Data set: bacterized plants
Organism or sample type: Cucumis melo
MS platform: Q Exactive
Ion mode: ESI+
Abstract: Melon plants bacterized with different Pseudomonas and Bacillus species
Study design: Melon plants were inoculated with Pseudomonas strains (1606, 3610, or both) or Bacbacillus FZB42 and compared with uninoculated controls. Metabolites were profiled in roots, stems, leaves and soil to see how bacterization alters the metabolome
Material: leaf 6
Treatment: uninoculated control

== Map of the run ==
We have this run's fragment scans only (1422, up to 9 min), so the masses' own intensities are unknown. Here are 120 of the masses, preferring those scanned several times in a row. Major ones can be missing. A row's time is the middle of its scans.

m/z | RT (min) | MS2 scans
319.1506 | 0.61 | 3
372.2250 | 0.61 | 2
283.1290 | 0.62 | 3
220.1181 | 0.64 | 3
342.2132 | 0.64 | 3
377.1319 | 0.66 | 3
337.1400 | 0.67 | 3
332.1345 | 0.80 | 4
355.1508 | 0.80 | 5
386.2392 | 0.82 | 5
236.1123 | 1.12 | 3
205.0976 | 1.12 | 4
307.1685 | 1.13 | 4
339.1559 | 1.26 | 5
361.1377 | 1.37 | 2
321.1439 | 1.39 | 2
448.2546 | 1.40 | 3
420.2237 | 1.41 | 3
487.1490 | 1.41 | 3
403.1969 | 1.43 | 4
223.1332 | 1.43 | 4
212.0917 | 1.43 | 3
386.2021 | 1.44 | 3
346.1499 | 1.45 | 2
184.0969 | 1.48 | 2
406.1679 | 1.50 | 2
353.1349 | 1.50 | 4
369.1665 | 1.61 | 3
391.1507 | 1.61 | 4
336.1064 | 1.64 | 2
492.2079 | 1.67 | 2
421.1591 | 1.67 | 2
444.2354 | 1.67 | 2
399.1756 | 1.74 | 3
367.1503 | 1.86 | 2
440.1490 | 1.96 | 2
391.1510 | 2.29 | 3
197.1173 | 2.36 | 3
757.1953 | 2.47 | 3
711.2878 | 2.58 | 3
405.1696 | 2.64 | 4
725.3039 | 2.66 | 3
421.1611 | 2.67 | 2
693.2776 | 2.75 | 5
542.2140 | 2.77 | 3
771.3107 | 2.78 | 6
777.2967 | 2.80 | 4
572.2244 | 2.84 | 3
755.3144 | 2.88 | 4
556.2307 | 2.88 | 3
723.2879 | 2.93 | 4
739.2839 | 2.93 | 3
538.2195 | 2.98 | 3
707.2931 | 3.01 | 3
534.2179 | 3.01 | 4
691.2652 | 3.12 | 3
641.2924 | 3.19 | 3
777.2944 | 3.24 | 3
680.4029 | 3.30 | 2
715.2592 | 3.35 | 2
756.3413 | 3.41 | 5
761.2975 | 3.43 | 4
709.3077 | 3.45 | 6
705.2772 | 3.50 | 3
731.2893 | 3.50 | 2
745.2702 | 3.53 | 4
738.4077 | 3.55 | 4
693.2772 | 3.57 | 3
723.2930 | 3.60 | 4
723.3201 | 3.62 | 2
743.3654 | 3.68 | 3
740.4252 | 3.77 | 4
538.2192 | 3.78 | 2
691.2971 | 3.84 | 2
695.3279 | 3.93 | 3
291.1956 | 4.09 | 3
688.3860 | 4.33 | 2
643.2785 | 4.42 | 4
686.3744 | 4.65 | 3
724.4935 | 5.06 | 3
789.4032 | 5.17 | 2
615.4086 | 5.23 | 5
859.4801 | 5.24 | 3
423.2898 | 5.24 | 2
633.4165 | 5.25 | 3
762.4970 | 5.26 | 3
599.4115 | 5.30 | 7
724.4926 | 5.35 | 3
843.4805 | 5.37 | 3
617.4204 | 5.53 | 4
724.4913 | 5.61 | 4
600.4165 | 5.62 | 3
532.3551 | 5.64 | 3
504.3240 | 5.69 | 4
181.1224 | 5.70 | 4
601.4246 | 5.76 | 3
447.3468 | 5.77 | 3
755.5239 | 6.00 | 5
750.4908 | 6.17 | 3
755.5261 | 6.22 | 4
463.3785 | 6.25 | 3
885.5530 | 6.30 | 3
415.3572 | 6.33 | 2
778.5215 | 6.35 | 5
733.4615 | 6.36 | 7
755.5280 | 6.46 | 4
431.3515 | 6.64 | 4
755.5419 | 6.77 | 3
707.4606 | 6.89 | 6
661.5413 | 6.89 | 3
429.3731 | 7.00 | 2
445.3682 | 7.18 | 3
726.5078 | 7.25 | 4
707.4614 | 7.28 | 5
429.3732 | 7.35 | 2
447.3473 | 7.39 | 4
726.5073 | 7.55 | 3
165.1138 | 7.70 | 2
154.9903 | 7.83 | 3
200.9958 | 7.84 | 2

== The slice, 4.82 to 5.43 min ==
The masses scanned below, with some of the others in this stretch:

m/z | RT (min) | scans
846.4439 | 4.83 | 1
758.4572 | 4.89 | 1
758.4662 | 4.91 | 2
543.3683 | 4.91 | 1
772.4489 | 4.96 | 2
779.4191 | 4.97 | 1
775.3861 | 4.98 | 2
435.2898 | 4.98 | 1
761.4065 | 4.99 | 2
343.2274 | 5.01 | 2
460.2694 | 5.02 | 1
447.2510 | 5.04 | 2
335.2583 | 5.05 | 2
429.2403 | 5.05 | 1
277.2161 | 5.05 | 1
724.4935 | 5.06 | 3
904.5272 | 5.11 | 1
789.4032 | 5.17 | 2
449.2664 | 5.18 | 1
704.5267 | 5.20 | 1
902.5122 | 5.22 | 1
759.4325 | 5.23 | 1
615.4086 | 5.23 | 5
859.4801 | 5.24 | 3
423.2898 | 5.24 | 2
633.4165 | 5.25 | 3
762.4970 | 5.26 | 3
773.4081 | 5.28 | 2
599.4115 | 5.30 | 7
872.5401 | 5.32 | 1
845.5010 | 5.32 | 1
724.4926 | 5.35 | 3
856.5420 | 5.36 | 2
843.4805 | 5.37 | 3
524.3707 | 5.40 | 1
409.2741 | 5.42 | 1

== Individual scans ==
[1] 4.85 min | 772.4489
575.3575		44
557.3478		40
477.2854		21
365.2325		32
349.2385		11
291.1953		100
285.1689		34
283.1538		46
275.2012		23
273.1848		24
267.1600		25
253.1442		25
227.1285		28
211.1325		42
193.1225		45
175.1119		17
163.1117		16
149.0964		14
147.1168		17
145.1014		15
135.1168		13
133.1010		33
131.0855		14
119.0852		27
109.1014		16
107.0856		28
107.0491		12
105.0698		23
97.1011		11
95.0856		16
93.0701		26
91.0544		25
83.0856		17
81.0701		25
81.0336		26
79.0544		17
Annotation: Ion C39H66NO14+, likely [M+NH4]+ of C39H62O14; structure open. Confidence 0.92.
Fragment ions:
575.3575 C33H51O8+
477.2854 C27H41O7+
365.2325 C21H33O5+
349.2385 C21H33O4+
291.1953 C18H27O3+
285.1689 C15H25O5+
283.1538 C15H23O5+
275.2012 C18H27O2+
273.1848 C18H25O2+
267.1600 C15H23O4+
253.1442 C14H21O4+
227.1285 C12H19O4+
211.1325 C12H19O3+
193.1225 C12H17O2+
175.1119 C12H15O+
163.1117 C11H15O+
149.0964 C10H13O+
147.1168 C11H15+
145.1014 C11H13+
135.1168 C10H15+
133.1010 C10H13+
131.0855 C10H11+
119.0852 C9H11+
109.1014 C8H13+
107.0856 C8H11+
107.0491 C7H7O+
105.0698 C8H9+
97.1011 C7H13+
95.0856 C7H11+
93.0701 C7H9+
91.0544 C7H7+
83.0856 C6H11+
81.0701 C6H9+
81.0336 C5H5O+
79.0544 C6H7+

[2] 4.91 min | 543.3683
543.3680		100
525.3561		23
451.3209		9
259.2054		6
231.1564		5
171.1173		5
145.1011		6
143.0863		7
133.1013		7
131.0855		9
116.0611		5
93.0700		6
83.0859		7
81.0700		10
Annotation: Composition C33H51O6+; not identified further. Confidence 0.98.
Fragment ions:
543.3680 C33H51O6+ precursor
525.3561 C33H49O5+ loss of H2O
451.3209 C30H43O3+ loss of C3H8O3
259.2054 C18H27O+
171.1173 C13H15+
145.1011 C11H13+
143.0863 C11H11+
133.1013 C10H13+
131.0855 C10H11+
93.0700 C7H9+
83.0859 C6H11+
81.0700 C6H9+

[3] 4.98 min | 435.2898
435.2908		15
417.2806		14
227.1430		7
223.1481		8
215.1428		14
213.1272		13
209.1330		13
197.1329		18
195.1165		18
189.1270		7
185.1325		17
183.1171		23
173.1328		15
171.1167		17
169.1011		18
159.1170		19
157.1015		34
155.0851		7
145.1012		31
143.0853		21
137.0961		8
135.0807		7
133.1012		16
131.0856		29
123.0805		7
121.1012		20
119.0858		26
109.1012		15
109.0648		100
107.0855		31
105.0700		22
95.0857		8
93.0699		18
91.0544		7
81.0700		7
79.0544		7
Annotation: Composition C29H39O3+; not identified further. Confidence 0.93.
Fragment ions:
435.2908 C29H39O3+ precursor
417.2806 C29H37O2+ loss of H2O
227.1430 C16H19O+
223.1481 C17H19+
215.1428 C15H19O+
213.1272 C15H17O+
209.1330 C16H17+
197.1329 C15H17+
195.1165 C15H15+
189.1270 C13H17O+
185.1325 C14H17+
183.1171 C14H15+
173.1328 C13H17+
171.1167 C13H15+
169.1011 C13H13+
159.1170 C12H15+
157.1015 C12H13+
155.0851 C12H11+
145.1012 C11H13+
143.0853 C11H11+
137.0961 C9H13O+
135.0807 C9H11O+
133.1012 C10H13+
131.0856 C10H11+
123.0805 C8H11O+
121.1012 C9H13+
119.0858 C9H11+
109.1012 C8H13+
109.0648 C7H9O+
107.0855 C8H11+
105.0700 C8H9+
95.0857 C7H11+
93.0699 C7H9+
91.0544 C7H7+
81.0700 C6H9+
79.0544 C6H7+

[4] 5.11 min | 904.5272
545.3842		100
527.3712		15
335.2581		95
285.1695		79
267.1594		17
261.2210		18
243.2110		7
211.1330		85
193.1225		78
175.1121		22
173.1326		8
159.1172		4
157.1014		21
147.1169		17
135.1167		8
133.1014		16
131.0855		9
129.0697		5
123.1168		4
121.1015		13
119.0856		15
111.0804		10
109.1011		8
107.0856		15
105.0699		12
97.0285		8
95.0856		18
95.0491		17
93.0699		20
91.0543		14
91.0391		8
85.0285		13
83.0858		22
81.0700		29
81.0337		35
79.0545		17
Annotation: Ion C45H78NO17+, likely [M+NH4]+ of C45H74O17; structure open. Confidence 0.96.
Fragment ions:
545.3842 C33H53O6+
527.3712 C33H51O5+
335.2581 C21H35O3+
285.1695 C15H25O5+
267.1594 C15H23O4+
261.2210 C18H29O+
243.2110 C18H27+
211.1330 C12H19O3+
193.1225 C12H17O2+
175.1121 C12H15O+
173.1326 C13H17+
157.1014 C12H13+
147.1169 C11H15+
135.1167 C10H15+
133.1014 C10H13+
131.0855 C10H11+
129.0697 C10H9+
123.1168 C9H15+
121.1015 C9H13+
119.0856 C9H11+
111.0804 C7H11O+
109.1011 C8H13+
107.0856 C8H11+
105.0699 C8H9+
97.0285 C5H5O2+
95.0856 C7H11+
95.0491 C6H7O+
93.0699 C7H9+
91.0543 C7H7+
91.0391 C3H7O3+
85.0285 C4H5O2+
83.0858 C6H11+
81.0700 C6H9+
81.0337 C5H5O+
79.0545 C6H7+

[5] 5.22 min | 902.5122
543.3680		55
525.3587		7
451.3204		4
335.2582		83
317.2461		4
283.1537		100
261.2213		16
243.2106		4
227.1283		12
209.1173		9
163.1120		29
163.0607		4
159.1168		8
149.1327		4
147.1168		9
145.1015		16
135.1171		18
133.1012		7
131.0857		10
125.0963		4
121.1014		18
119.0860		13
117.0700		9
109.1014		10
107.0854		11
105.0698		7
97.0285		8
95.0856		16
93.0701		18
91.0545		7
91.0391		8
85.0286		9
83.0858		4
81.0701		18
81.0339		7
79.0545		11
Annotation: Ion C45H76NO17+, likely [M+NH4]+ of C45H72O17; structure open. Confidence 0.93.
Fragment ions:
543.3680 C33H51O6+
525.3587 C33H49O5+
335.2582 C21H35O3+
283.1537 C15H23O5+
261.2213 C18H29O+
243.2106 C18H27+
227.1283 C12H19O4+
209.1173 C12H17O3+
163.1120 C11H15O+
159.1168 C12H15+
147.1168 C11H15+
145.1015 C11H13+
135.1171 C10H15+
133.1012 C10H13+
131.0857 C10H11+
125.0963 C8H13O+
121.1014 C9H13+
119.0860 C9H11+
117.0700 C9H9+
109.1014 C8H13+
107.0854 C8H11+
105.0698 C8H9+
97.0285 C5H5O2+
95.0856 C7H11+
93.0701 C7H9+
91.0545 C7H7+
91.0391 C3H7O3+
85.0286 C4H5O2+
81.0701 C6H9+
81.0339 C5H5O+
79.0545 C6H7+

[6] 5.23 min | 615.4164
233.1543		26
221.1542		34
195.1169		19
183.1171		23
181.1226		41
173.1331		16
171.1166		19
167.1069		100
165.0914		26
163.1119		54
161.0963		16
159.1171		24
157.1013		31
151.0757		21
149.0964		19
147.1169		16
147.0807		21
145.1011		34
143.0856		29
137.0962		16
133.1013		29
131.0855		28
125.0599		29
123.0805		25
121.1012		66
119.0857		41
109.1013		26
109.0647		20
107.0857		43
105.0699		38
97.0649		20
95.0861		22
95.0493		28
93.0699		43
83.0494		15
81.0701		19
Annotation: Fragments with one fitting formula: 173.1331 C13H17+, 171.1166 C13H15+, 165.0914 C10H13O2+, 163.1119 C11H15O+, 159.1171 C12H15+, 157.1013 C12H13+, 151.0757 C9H11O2+, 149.0964 C10H13O+, 147.1169 C11H15+, 145.1011 C11H13+, 143.0856 C11H11+, 137.0962 C9H13O+, 133.1013 C10H13+, 131.0855 C10H11+, 125.0599 C7H9O2+, 123.0805 C8H11O+, 121.1012 C9H13+, 119.0857 C9H11+, 109.1013 C8H13+, 109.0647 C7H9O+, 107.0857 C8H11+, 105.0699 C8H9+, 97.0649 C6H9O+, 95.0861 C7H11+, 95.0493 C6H7O+, 93.0699 C7H9+, 83.0494 C5H7O+, 81.0701 C6H9+. Tentative formulas, best first: C39H55N2O4+, score 0.39. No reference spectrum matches.

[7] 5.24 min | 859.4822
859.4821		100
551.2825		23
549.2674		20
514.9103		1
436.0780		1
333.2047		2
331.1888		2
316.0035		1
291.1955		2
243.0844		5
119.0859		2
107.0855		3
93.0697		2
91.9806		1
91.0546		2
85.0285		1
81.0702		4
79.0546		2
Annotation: Fragments with one fitting formula: 119.0859 C9H11+, 107.0855 C8H11+, 93.0697 C7H9+, 91.0546 C7H7+, 85.0285 C4H5O2+, 81.0702 C6H9+, 79.0546 C6H7+. No formula scored well. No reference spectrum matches.

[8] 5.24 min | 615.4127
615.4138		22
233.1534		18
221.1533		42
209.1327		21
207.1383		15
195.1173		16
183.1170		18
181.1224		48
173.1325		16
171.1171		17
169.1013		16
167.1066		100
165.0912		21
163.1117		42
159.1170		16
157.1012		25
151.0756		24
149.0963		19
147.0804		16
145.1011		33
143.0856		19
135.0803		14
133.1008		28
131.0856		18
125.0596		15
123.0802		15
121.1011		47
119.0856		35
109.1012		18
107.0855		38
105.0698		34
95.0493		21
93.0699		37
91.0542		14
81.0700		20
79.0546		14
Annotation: Fragments with one fitting formula: 173.1325 C13H17+, 171.1171 C13H15+, 169.1013 C13H13+, 163.1117 C11H15O+, 159.1170 C12H15+, 157.1012 C12H13+, 149.0963 C10H13O+, 145.1011 C11H13+, 143.0856 C11H11+, 135.0803 C9H11O+, 133.1008 C10H13+, 131.0856 C10H11+, 125.0596 C7H9O2+, 121.1011 C9H13+, 119.0856 C9H11+, 109.1012 C8H13+, 107.0855 C8H11+, 105.0698 C8H9+, 95.0493 C6H7O+, 93.0699 C7H9+, 91.0542 C7H7+, 81.0700 C6H9+, 79.0546 C6H7+. Tentative formulas, best first: C33H59O10+, score 0.23. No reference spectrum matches.

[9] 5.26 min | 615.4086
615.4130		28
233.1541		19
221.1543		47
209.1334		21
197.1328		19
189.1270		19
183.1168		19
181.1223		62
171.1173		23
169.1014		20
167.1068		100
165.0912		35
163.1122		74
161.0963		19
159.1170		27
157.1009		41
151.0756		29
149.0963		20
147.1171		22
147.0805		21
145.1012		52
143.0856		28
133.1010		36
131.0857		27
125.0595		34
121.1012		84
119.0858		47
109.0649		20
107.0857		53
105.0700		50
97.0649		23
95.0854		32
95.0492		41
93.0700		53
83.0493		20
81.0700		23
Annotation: Fragments with one fitting formula: 171.1173 C13H15+, 169.1014 C13H13+, 163.1122 C11H15O+, 159.1170 C12H15+, 157.1009 C12H13+, 149.0963 C10H13O+, 147.1171 C11H15+, 145.1012 C11H13+, 143.0856 C11H11+, 133.1010 C10H13+, 131.0857 C10H11+, 125.0595 C7H9O2+, 121.1012 C9H13+, 119.0858 C9H11+, 109.0649 C7H9O+, 107.0857 C8H11+, 105.0700 C8H9+, 97.0649 C6H9O+, 95.0854 C7H11+, 95.0492 C6H7O+, 93.0700 C7H9+, 83.0493 C5H7O+, 81.0700 C6H9+. Tentative formulas, best first: C33H59O10+, score 0.23. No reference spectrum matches.

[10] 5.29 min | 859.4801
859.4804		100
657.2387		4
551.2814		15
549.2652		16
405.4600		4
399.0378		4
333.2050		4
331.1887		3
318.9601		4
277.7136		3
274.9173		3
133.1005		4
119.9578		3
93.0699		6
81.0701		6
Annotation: Fragments with one fitting formula: 93.0699 C7H9+, 81.0701 C6H9+. No formula scored well. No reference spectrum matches.

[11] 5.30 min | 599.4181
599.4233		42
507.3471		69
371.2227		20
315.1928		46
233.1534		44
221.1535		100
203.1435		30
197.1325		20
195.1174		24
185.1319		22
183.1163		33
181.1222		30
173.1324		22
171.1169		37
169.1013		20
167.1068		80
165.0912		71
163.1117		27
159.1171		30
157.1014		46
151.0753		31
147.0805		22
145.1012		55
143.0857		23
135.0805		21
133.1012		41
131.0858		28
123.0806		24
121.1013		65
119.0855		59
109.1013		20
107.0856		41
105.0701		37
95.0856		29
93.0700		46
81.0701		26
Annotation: Fragments with one fitting formula: 173.1324 C13H17+, 171.1169 C13H15+, 169.1013 C13H13+, 163.1117 C11H15O+, 159.1171 C12H15+, 157.1014 C12H13+, 145.1012 C11H13+, 143.0857 C11H11+, 135.0805 C9H11O+, 133.1012 C10H13+, 131.0858 C10H11+, 123.0806 C8H11O+, 121.1013 C9H13+, 119.0855 C9H11+, 109.1013 C8H13+, 107.0856 C8H11+, 105.0701 C8H9+, 95.0856 C7H11+, 93.0700 C7H9+, 81.0701 C6H9+. No formula scored well. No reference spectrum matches.

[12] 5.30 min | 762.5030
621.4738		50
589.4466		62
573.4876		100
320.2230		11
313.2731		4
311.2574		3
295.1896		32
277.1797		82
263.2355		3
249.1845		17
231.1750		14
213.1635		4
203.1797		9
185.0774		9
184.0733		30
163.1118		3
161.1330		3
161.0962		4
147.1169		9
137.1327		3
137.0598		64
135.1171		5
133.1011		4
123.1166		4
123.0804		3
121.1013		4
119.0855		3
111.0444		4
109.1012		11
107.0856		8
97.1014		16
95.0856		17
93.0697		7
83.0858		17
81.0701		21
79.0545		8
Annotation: Fragments with one fitting formula: 147.1169 C11H15+, 109.1012 C8H13+, 107.0856 C8H11+, 97.1014 C7H13+, 95.0856 C7H11+, 93.0697 C7H9+, 83.0858 C6H11+, 81.0701 C6H9+, 79.0545 C6H7+. No formula scored well. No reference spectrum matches.

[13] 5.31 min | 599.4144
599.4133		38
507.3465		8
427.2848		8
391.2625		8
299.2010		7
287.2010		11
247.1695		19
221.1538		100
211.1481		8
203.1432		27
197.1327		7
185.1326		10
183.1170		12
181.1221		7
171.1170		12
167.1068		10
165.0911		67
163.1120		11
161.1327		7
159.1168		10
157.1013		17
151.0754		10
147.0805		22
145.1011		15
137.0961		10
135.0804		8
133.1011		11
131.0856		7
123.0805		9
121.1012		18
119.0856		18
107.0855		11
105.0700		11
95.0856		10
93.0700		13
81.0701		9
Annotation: Fragments with one fitting formula: 171.1170 C13H15+, 163.1120 C11H15O+, 161.1327 C12H17+, 159.1168 C12H15+, 157.1013 C12H13+, 145.1011 C11H13+, 137.0961 C9H13O+, 135.0804 C9H11O+, 133.1011 C10H13+, 131.0856 C10H11+, 123.0805 C8H11O+, 121.1012 C9H13+, 119.0856 C9H11+, 107.0855 C8H11+, 105.0700 C8H9+, 95.0856 C7H11+, 93.0700 C7H9+, 81.0701 C6H9+. Tentative formulas, best first: C33H59O9+, score 0.42. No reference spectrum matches.

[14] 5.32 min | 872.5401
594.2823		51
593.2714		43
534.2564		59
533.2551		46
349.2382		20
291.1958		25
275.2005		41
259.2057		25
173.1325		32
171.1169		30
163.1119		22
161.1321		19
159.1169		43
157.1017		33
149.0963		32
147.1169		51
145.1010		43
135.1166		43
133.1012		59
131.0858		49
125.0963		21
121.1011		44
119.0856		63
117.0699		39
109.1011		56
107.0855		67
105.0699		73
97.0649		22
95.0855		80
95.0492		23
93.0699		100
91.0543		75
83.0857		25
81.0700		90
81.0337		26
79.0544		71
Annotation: The ion is best explained as C45H78NO15+.
Fragment ions:
534.2564 C24H40NO12+
349.2382 C21H33O4+
291.1958 C18H27O3+
275.2005 C18H27O2+
259.2057 C18H27O+
173.1325 C13H17+
171.1169 C13H15+
163.1119 C11H15O+
161.1321 C12H17+
159.1169 C12H15+
157.1017 C12H13+
149.0963 C10H13O+
147.1169 C11H15+
145.1010 C11H13+
135.1166 C10H15+
133.1012 C10H13+
131.0858 C10H11+
125.0963 C8H13O+
121.1011 C9H13+
119.0856 C9H11+
117.0699 C9H9+
109.1011 C8H13+
107.0855 C8H11+
105.0699 C8H9+
97.0649 C6H9O+
95.0855 C7H11+
95.0492 C6H7O+
93.0699 C7H9+
91.0543 C7H7+
83.0857 C6H11+
81.0700 C6H9+
81.0337 C5H5O+
79.0544 C6H7+

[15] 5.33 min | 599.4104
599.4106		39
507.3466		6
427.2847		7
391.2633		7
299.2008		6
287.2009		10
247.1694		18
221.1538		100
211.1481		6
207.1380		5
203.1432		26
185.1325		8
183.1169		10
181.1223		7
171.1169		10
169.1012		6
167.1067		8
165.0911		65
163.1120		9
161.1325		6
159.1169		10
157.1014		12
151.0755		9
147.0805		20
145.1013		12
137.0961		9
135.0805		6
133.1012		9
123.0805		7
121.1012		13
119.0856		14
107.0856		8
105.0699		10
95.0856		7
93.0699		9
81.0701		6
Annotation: Best ion formula, uncertain: C40H55O4+. Confidence 0.81.
Fragment ions:
599.4106 C40H55O4+ precursor
507.3466 C33H47O4+ loss of C7H8
427.2847 C27H39O4+
391.2633 C27H35O2+
299.2008 C20H27O2+
287.2009 C19H27O2+
247.1694 C16H23O2+
221.1538 C14H21O2+
211.1481 C16H19+
207.1380 C13H19O2+
203.1432 C14H19O+
185.1325 C14H17+
183.1169 C14H15+
181.1223 C11H17O2+
171.1169 C13H15+
169.1012 C13H13+
167.1067 C10H15O2+
165.0911 C10H13O2+
163.1120 C11H15O+
161.1325 C12H17+
159.1169 C12H15+
157.1014 C12H13+
151.0755 C9H11O2+
147.0805 C10H11O+
145.1013 C11H13+
137.0961 C9H13O+
135.0805 C9H11O+
133.1012 C10H13+
123.0805 C8H11O+
121.1012 C9H13+
119.0856 C9H11+
107.0856 C8H11+
105.0699 C8H9+
95.0856 C7H11+
93.0699 C7H9+
81.0701 C6H9+

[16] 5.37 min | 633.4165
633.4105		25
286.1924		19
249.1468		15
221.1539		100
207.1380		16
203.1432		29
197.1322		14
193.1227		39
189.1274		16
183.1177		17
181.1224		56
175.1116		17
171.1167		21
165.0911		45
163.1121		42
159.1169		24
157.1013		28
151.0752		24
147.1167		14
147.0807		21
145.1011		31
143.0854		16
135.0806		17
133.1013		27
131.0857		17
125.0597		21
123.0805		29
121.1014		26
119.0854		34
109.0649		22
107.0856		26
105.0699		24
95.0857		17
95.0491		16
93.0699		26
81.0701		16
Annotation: Best ion formula, uncertain: C40H57O6+. Confidence 0.64.
Fragment ions:
633.4105 C40H57O6+ precursor
286.1924 C19H26O2+•
221.1539 C14H21O2+
207.1380 C13H19O2+
203.1432 C14H19O+
197.1322 C15H17+
193.1227 C12H17O2+
189.1274 C13H17O+
183.1177 C14H15+
181.1224 C11H17O2+
175.1116 C12H15O+
171.1167 C13H15+
165.0911 C10H13O2+
163.1121 C11H15O+
159.1169 C12H15+
157.1013 C12H13+
151.0752 C9H11O2+
147.1167 C11H15+
147.0807 C10H11O+
145.1011 C11H13+
143.0854 C11H11+
135.0806 C9H11O+
133.1013 C10H13+
131.0857 C10H11+
125.0597 C7H9O2+
123.0805 C8H11O+
121.1014 C9H13+
119.0854 C9H11+
109.0649 C7H9O+
107.0856 C8H11+
105.0699 C8H9+
95.0857 C7H11+
95.0491 C6H7O+
93.0699 C7H9+
81.0701 C6H9+

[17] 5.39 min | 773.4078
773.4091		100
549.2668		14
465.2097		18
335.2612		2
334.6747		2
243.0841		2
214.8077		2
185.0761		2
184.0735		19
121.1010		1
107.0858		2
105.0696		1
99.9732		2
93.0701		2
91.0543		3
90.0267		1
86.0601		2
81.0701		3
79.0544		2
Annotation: Fragments with one fitting formula: 121.1010 C9H13+, 107.0858 C8H11+, 105.0696 C8H9+, 93.0701 C7H9+, 91.0543 C7H7+, 86.0601 C4H8NO+, 81.0701 C6H9+, 79.0544 C6H7+. No formula scored well. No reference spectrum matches.

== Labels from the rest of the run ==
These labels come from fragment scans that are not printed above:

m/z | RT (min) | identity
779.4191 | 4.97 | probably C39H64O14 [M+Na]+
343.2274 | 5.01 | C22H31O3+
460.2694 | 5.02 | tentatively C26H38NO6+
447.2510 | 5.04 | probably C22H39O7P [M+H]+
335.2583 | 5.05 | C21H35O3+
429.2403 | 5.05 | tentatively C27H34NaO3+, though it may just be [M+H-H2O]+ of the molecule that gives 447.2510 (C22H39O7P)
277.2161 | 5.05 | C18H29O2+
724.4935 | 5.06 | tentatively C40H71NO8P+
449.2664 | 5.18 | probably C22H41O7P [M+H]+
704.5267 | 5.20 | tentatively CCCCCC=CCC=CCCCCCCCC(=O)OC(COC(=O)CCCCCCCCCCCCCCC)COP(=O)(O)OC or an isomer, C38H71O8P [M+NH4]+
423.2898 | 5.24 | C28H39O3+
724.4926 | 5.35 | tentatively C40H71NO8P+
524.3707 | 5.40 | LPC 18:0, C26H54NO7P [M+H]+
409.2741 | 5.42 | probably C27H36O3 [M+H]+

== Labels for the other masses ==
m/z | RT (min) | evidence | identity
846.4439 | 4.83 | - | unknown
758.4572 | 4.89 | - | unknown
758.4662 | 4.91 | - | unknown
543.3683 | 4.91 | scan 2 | C33H51O6+
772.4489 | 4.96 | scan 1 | probably C39H62O14 [M+NH4]+
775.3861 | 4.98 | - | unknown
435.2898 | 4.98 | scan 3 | C29H39O3+
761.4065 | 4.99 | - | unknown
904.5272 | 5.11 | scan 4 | probably C45H74O17 [M+NH4]+
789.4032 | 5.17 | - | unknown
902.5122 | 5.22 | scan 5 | probably C45H72O17 [M+NH4]+
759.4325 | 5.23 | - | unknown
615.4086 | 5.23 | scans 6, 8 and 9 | unknown
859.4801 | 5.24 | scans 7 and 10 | unknown
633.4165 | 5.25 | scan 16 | tentatively C40H57O6+
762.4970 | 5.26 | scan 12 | unknown
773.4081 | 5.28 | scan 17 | unknown
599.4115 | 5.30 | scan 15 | tentatively C40H55O4+
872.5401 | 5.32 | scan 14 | C45H78NO15+
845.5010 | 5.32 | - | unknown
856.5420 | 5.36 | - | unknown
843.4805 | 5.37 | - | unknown